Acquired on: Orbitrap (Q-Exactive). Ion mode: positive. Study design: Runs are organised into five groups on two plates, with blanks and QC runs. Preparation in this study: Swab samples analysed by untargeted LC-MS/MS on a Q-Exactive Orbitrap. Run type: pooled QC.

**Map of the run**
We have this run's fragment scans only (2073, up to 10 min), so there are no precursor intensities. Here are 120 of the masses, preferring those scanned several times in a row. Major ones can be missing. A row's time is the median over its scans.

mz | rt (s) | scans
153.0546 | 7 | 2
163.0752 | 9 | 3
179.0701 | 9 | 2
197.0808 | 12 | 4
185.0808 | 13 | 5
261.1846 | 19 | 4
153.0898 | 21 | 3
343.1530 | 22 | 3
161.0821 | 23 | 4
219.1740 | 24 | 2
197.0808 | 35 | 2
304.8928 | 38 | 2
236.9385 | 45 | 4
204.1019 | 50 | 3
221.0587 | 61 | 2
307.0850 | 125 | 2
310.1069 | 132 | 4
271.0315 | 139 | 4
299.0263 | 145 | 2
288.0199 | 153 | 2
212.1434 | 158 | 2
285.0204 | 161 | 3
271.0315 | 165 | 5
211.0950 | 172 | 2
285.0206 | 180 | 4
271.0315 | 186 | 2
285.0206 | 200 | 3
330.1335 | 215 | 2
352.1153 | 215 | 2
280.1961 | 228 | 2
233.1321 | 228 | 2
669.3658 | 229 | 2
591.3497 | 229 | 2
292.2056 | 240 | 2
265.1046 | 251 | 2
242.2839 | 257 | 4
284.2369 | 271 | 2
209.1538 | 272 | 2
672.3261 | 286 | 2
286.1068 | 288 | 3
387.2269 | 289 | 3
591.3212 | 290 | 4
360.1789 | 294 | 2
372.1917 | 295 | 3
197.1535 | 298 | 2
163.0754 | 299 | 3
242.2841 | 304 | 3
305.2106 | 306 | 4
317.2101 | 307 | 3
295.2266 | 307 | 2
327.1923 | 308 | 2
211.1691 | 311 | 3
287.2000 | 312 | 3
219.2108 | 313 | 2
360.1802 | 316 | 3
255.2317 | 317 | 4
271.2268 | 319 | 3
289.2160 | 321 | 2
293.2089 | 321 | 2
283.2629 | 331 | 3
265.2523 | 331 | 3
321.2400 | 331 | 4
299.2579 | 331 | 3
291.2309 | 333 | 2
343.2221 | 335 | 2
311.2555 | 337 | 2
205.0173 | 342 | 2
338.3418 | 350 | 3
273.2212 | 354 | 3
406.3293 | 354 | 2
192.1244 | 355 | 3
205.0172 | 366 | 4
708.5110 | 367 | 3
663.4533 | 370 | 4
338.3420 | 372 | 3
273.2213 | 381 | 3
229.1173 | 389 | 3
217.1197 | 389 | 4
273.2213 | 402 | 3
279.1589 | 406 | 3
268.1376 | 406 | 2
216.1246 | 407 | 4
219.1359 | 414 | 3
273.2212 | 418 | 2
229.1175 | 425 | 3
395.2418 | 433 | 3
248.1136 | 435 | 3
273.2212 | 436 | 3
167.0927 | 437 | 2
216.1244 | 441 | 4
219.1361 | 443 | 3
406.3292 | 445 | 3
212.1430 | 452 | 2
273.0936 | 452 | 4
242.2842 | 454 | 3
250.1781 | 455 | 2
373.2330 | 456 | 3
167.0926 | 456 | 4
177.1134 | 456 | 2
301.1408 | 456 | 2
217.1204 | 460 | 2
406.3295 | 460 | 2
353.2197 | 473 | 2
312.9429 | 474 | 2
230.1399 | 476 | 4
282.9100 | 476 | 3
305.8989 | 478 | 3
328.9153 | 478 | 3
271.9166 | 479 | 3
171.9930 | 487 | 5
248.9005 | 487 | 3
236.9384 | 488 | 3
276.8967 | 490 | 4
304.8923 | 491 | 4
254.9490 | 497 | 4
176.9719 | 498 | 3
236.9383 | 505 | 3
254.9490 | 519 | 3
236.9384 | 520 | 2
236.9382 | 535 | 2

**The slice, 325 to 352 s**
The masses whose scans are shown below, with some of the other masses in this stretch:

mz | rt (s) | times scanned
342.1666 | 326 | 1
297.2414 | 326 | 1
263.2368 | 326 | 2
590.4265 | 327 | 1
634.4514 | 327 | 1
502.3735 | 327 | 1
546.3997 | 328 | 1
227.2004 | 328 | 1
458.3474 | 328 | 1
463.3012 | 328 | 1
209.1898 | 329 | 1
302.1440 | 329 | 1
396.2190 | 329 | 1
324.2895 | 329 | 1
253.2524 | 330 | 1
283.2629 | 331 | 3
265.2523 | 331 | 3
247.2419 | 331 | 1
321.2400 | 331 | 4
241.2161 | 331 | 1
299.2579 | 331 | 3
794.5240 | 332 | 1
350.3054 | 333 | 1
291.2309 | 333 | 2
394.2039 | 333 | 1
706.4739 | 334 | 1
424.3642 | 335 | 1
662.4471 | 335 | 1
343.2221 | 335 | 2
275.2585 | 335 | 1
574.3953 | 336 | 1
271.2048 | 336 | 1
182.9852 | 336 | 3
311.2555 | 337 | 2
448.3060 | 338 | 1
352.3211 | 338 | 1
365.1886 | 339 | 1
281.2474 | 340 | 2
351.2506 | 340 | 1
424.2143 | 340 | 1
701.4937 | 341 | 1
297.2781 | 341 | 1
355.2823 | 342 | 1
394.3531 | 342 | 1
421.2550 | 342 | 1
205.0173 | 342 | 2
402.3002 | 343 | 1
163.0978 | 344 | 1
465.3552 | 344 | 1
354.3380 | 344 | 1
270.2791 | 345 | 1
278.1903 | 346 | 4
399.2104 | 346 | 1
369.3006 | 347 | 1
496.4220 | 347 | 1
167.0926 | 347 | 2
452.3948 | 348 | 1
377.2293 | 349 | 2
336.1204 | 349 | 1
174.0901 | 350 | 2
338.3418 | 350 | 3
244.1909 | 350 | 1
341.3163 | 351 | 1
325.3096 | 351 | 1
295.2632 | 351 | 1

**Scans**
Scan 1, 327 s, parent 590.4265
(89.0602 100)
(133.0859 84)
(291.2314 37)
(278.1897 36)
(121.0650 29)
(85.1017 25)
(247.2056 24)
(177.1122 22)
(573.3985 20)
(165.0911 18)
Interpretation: [M+NH4]+ of C31H56O9; a weak lead is CCCCCCCCCc1ccc(OCCOCCOCCOCCOCCOCCOCCOCCO)cc1 or something close to it. Confidence 0.52. Class: Phenol ethers.
Peak assignments: 291.2314: C19H31O2+; 247.2056: C17H27O+; 165.0911: C10H13O2+; 121.0650: C8H9O+; 85.1017: C6H13+
Ranked candidates for C31H56O9 [M+NH4]+: CCCCCCCCCc1ccc(OCCOCCOCCOCCOCCOCCOCCOCCO)cc1 (30%); CCCCCCC(C)(C)c1ccc(OCCOCCOCCOCCOCCOCCOCCOCCO)cc1 (20%); something else (50%)

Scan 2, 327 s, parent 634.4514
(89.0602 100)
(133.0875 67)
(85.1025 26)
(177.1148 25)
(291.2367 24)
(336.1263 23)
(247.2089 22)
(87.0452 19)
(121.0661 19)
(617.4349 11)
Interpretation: Ion formula C33H64NO10+; adduct and structure open. This scan alone may not settle the call.

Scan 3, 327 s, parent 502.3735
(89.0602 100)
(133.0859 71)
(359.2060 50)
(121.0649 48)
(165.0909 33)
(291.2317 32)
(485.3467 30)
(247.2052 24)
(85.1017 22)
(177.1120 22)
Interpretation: Ion C27H52NO7+, likely [M+NH4]+ of C27H48O7; structure open. Confidence 0.99. Class: Benzene and substituted derivatives.
Peak assignments: 485.3467: C27H49O7+ (NH3 lost); 359.2060: C18H31O7+; 165.0909: C10H13O2+; 121.0649: C8H9O+; 85.1017: C6H13+
Ranked candidates for C27H48O7 [M+NH4]+: CCCCCCC(C)(C)c1ccc(OCCOCCOCCOCCOCCOCCO)cc1 (21%); CCCCCCCCCc1ccc(OCCOCCOCCOCCOCCOCCO)cc1 (14%); something else (65%)

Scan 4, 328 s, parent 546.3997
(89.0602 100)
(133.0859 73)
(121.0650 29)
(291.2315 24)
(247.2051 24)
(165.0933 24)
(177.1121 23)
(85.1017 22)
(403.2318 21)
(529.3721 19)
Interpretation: [M+NH4]+ of C29H52O8; a weak lead is CCCCCCCCCc1ccc(OCCOCCOCCOCCOCCOCCOCCO)cc1 or something close to it. Confidence 0.52. Class: Benzene and substituted derivatives.
Peak assignments: 291.2315: C19H31O2+; 121.0650: C8H9O+; 85.1017: C6H13+
Ranked candidates for C29H52O8 [M+NH4]+: CCCCCCCCCc1ccc(OCCOCCOCCOCCOCCOCCOCCO)cc1 (22%); CCCCCCC(C)(C)c1ccc(OCCOCCOCCOCCOCCOCCOCCO)cc1 (18%); something else (60%)

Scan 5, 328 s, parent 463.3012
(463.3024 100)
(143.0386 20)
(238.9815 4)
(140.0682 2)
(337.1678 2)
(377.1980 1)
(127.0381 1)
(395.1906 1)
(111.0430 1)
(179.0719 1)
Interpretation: Ion formula C25H44NaO6+; adduct and structure open. This ion alone may not settle the call.

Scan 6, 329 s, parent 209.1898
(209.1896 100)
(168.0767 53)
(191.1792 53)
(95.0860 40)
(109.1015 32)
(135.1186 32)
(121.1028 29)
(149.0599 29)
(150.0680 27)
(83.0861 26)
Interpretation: Ion formula C14H25O+; adduct and structure open. This scan alone may not settle the call.

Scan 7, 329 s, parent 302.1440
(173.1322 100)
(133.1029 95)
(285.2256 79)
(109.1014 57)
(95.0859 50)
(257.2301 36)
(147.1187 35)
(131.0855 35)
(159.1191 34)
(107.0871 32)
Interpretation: Tentative composition C16H22NaO4+. What was isolated is the M+1 isotope of that ion.

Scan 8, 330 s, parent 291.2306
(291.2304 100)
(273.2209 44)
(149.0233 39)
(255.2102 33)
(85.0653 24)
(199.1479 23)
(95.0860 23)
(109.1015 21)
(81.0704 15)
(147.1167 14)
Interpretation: Losses from the precursor: H2O to 273.2209, 2 H2O to 255.2102. By mass alone: 147.1167 C11H15+, 109.1015 C8H13+, 95.0860 C7H11+, 85.0653 C5H9O+, 81.0704 C6H9+.

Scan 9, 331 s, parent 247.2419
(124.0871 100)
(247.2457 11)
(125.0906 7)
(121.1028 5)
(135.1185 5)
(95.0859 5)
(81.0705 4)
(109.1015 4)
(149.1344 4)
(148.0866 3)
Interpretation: Ion formula C18H31+; adduct and structure open. This scan alone may not settle the call. Much of the strong signal is not assigned to this ion.

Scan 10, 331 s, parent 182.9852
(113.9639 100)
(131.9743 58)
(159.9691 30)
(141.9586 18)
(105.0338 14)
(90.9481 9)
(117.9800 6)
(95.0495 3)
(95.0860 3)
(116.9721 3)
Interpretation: Likely inorganic or metal-containing ion. Confidence 0.80.

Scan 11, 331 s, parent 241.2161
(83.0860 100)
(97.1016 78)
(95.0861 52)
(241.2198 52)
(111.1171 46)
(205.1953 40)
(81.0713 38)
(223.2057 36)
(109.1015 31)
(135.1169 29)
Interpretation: Losses from the precursor: H2O to 223.2057, 2 H2O to 205.1953. Tentative formulas, best first: C15H29O2+, score 0.91. If C15H29O2+: assigned product ions: 223.2057 C15H27O+, 205.1953 C15H25+, 111.1171 C8H15+, 109.1015 C8H13+, 97.1016 C7H13+, 95.0861 C7H11+, 83.0860 C6H11+.

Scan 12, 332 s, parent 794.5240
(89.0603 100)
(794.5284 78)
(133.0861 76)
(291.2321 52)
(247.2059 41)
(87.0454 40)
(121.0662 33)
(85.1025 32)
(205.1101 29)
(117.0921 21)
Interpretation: By mass alone: 133.0861 C6H13O3+, 89.0603 C4H9O2+. Commonly read as 133.0861 (polyethylene glycol unit), 89.0603 (polyethylene glycol unit), though other structures fit.

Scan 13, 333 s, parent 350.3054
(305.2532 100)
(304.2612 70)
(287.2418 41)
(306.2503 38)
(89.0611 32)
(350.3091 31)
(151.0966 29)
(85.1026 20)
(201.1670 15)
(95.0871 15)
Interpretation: Ion formula C22H40NO2+; adduct and structure open. This scan alone may not settle the call.

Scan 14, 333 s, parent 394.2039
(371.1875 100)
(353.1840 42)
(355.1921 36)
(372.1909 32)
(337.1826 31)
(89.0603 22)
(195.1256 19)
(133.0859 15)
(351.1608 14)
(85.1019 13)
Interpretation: By mass alone: 133.0859 C6H13O3+, 89.0603 C4H9O2+, 85.1019 C6H13+. Commonly read as 89.0603 (polyethylene glycol unit), though other structures fit.

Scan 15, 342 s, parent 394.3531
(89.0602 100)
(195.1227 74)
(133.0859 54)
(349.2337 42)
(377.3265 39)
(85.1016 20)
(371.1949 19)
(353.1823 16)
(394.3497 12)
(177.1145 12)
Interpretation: Ion C21H48NO5+, likely [M+NH4]+ of C21H44O5; structure open. Confidence 0.87. Class: Organooxygen compounds.
Peak assignments: 394.3497: C21H48NO5+ precursor; 377.3265: C21H45O5+ (NH3 lost); 195.1227: C8H19O5+; 85.1016: C6H13+
Ranked candidates for C21H44O5 [M+NH4]+: 2-[2-[2-(2-tridecoxyethoxy)ethoxy]ethoxy]ethanol, CCCCCCCCCCCCCOCCOCCOCCOCCO (19%); something else (81%)

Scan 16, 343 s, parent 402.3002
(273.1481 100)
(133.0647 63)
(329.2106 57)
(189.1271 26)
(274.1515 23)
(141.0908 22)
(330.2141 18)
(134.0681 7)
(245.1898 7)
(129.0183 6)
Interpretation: Tentative formulas, best first: C25H40NO3+, score 0.85. If right, neutral C25H39NO3, [M+H]+. If C25H40NO3+: fragments: 273.1481 C17H21O3+, 245.1898 C17H25O+, 189.1271 C13H17O+, 141.0908 C8H13O2+, 133.0647 C9H9O+.

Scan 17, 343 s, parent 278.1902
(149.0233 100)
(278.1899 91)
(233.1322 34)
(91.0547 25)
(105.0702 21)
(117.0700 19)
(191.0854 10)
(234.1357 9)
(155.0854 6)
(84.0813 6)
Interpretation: Ion formula C20H24N+; adduct and structure open. Confidence 1.00. Class: Dibenzocycloheptenes.
Peak assignments: 278.1899: C20H24N+ precursor; 233.1322: C18H17+ (C2H7N lost); 191.0854: C15H11+ (C5H13N lost); 155.0854: C12H11+; 117.0700: C9H9+; 105.0702: C8H9+; 91.0547: C7H7+; 84.0813: C5H10N+

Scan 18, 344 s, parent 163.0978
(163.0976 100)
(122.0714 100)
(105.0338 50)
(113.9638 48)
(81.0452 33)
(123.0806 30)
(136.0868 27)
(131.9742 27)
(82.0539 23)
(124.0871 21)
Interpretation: Ion formula C8H11N4+; adduct and structure open. This scan alone may not settle the call. Confidence 0.93.
Peak assignments: 163.0976: C8H11N4+ precursor; 136.0868: C7H10N3+ (HCN lost); 124.0871: C6H10N3+ (C2HN lost); 122.0714: C6H8N3+ (C2H3N lost); 81.0452: C4H5N2+ (C4H6N2 lost)

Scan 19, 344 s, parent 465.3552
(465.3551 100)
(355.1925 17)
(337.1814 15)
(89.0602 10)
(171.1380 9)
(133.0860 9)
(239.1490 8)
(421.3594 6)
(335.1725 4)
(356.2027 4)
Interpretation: By mass alone: 133.0860 C6H13O3+, 89.0602 C4H9O2+. Commonly read as 133.0860 (polyethylene glycol unit), 89.0602 (polyethylene glycol unit), though other structures fit.

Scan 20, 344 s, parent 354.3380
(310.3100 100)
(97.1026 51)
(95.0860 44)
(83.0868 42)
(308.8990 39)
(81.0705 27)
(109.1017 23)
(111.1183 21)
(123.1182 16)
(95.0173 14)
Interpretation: By mass alone: 109.1017 C8H13+, 95.0860 C7H11+, 81.0705 C6H9+.

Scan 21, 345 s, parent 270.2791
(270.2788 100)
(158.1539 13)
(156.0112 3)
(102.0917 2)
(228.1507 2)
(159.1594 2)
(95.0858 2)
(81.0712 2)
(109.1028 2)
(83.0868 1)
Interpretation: Ion C17H36NO+, likely [M+H]+ of C17H35NO; structure open. Confidence 0.88.
Peak assignments: 270.2788: C17H36NO+ precursor; 158.1539: C9H20NO+; 102.0917: C5H12NO+; 95.0858: C7H11+
Ranked candidates for C17H35NO [M+H]+: N-octylnonanamide, CCCCCCCCNC(=O)CCCCCCCC (27%); 7-methyl-N-octyloctanamide, CCCCCCCCNC(=O)CCCCCC(C)C (4%); something else (69%)

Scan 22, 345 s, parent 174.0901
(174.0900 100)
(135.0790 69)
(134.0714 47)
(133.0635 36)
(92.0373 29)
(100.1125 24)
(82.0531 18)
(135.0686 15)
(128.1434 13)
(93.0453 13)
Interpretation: By mass alone: 134.0714 C7H8N3+.

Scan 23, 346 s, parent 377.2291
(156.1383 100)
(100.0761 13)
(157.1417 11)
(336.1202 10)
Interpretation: By mass alone: 156.1383 C9H18NO+, 100.0761 C5H10NO+.

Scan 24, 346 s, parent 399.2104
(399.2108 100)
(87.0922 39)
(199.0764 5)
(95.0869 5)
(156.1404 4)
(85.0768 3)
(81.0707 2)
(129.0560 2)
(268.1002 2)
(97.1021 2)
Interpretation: By mass alone: 87.0922 C4H11N2+, 85.0768 C4H9N2+, 81.0707 C6H9+.

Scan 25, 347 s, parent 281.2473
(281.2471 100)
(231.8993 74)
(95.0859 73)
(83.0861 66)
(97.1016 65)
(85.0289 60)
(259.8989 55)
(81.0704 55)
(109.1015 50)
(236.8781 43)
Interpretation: Ion formula C18H33O2+; adduct and structure open.

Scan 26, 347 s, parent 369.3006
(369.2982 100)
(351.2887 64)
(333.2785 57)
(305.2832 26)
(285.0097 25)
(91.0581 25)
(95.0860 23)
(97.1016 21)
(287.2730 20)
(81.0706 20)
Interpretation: By mass alone: 97.1016 C7H13+, 95.0860 C7H11+, 81.0706 C6H9+.

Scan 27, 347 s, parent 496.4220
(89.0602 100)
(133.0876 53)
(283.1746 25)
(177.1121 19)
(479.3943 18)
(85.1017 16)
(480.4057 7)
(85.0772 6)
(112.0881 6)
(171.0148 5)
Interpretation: [M+NH4]+ of C26H54O7; a weak lead is 3,6,9,12,15,18-Hexaoxadotriacontan-1-ol, CCCCCCCCCCCCCCOCCOCCOCCOCCOCCOCCO or something close to it. Confidence 0.58. Class: Organooxygen compounds.
Peak assignments: 479.3943: C26H55O7+ (NH3 lost); 85.1017: C6H13+

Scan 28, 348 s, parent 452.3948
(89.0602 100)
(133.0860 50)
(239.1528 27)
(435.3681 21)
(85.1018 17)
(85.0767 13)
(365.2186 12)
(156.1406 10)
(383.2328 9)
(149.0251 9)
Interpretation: [M+NH4]+ of C24H50O6; a weak lead is CCCCCCCCCCCCCCOCCOCCOCCOCCOCCO or something close to it. Confidence 0.54. Class: Organooxygen compounds.
Peak assignments: 435.3681: C24H51O6+ (NH3 lost); 85.1018: C6H13+

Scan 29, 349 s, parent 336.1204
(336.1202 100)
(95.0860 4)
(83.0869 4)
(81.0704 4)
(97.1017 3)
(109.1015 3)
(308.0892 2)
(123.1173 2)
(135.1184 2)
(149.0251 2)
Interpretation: [M+Na]+ of C18H19NO4, probably Coumarin 314, CCOC(=O)c1cc2cc3c4c(c2oc1=O)CCCN4CCC3. Confidence 0.89. Class: Coumarins and derivatives. This ion alone may not settle the call.
Peak assignments: 336.1202: C18H19NNaO4+ precursor; 308.0892: C16H15NNaO4+ (C2H4 lost); 123.1173: C9H15+; 109.1015: C8H13+; 97.1017: C7H13+; 95.0860: C7H11+; 81.0704: C6H9+

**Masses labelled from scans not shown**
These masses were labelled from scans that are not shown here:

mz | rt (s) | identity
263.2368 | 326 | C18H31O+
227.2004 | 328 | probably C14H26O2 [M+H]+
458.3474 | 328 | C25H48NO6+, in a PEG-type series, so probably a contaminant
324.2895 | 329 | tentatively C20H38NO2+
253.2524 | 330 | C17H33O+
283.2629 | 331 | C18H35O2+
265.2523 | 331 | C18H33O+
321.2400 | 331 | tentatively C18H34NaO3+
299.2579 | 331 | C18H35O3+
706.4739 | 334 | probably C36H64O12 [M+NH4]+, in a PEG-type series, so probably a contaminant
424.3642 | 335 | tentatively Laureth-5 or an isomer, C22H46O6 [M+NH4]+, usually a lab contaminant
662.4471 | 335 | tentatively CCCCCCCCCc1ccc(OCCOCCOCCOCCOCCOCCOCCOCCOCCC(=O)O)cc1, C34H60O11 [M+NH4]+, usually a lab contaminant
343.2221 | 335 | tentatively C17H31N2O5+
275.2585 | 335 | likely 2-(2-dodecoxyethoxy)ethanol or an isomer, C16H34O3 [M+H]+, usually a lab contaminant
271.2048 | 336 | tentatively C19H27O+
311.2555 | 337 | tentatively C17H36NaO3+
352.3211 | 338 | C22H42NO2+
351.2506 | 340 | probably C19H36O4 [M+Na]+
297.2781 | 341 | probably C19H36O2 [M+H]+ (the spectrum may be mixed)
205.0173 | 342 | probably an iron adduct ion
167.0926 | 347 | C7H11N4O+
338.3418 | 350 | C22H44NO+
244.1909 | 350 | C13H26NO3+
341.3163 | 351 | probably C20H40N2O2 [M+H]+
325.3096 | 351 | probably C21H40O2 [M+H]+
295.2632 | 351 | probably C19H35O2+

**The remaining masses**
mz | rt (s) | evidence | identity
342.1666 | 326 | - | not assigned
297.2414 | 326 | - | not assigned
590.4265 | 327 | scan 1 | tentatively CCCCCCCCCc1ccc(OCCOCCOCCOCCOCCOCCOCCOCCO)cc1 or an isomer, C31H56O9 [M+NH4]+, usually a lab contaminant
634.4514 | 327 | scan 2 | probably C33H64NO10+, in a PEG-type series, so probably a contaminant
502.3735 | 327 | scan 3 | probably C27H48O7 [M+NH4]+, in a PEG-type series, so probably a contaminant
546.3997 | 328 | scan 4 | tentatively CCCCCCCCCc1ccc(OCCOCCOCCOCCOCCOCCOCCO)cc1 or an isomer, C29H52O8 [M+NH4]+, usually a lab contaminant
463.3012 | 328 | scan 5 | probably C25H44NaO6+
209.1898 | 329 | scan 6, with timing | probably [M+H-H2O]+ of the molecule that gives 227.2004 (C14H26O2)
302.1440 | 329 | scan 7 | perhaps an isotope peak of C16H22NaO4+
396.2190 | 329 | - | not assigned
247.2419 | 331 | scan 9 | probably C18H31+ (the spectrum may be mixed)
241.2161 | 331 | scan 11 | not assigned
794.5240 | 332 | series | probably a PEG-type polymer or detergent, one of a series 44.026 Da apart in neutral mass
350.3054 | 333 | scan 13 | probably C22H40NO2+
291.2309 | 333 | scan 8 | not assigned
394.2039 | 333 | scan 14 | not assigned
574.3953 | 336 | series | probably a PEG-type polymer or detergent, one of a series 44.026 Da apart in neutral mass
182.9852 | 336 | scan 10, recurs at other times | probably an inorganic or metal-containing ion (perhaps background, or a peak's tail)
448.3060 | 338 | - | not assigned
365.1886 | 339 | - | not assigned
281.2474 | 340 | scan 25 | probably C18H33O2+
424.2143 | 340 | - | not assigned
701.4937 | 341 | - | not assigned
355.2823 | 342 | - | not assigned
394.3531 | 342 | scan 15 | probably C21H44O5 [M+NH4]+
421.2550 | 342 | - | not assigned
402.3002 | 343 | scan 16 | not assigned
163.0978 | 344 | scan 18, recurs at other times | probably C8H11N4+ (perhaps background, or a peak's tail)
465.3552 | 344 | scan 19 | not assigned
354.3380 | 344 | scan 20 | not assigned
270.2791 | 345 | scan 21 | probably C17H35NO [M+H]+
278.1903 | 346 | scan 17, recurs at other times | C20H24N+ (perhaps background, or a peak's tail)
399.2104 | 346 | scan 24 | not assigned
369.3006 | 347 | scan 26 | not assigned
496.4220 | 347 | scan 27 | tentatively 3,6,9,12,15,18-Hexaoxadotriacontan-1-ol or an isomer, C26H54O7 [M+NH4]+, usually a lab contaminant
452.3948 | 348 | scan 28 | tentatively CCCCCCCCCCCCCCOCCOCCOCCOCCOCCO or an isomer, C24H50O6 [M+NH4]+, usually a lab contaminant
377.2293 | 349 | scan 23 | not assigned
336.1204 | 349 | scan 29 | likely Coumarin 314, C18H19NO4 [M+Na]+, usually a lab contaminant
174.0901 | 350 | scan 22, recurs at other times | not assigned (perhaps background, or a peak's tail)

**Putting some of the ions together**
- At 328 s, 2 masses probably come from one molecule, C14H26O2: 227.2004 [M+H]+ and 209.1898 [M+H-H2O]+.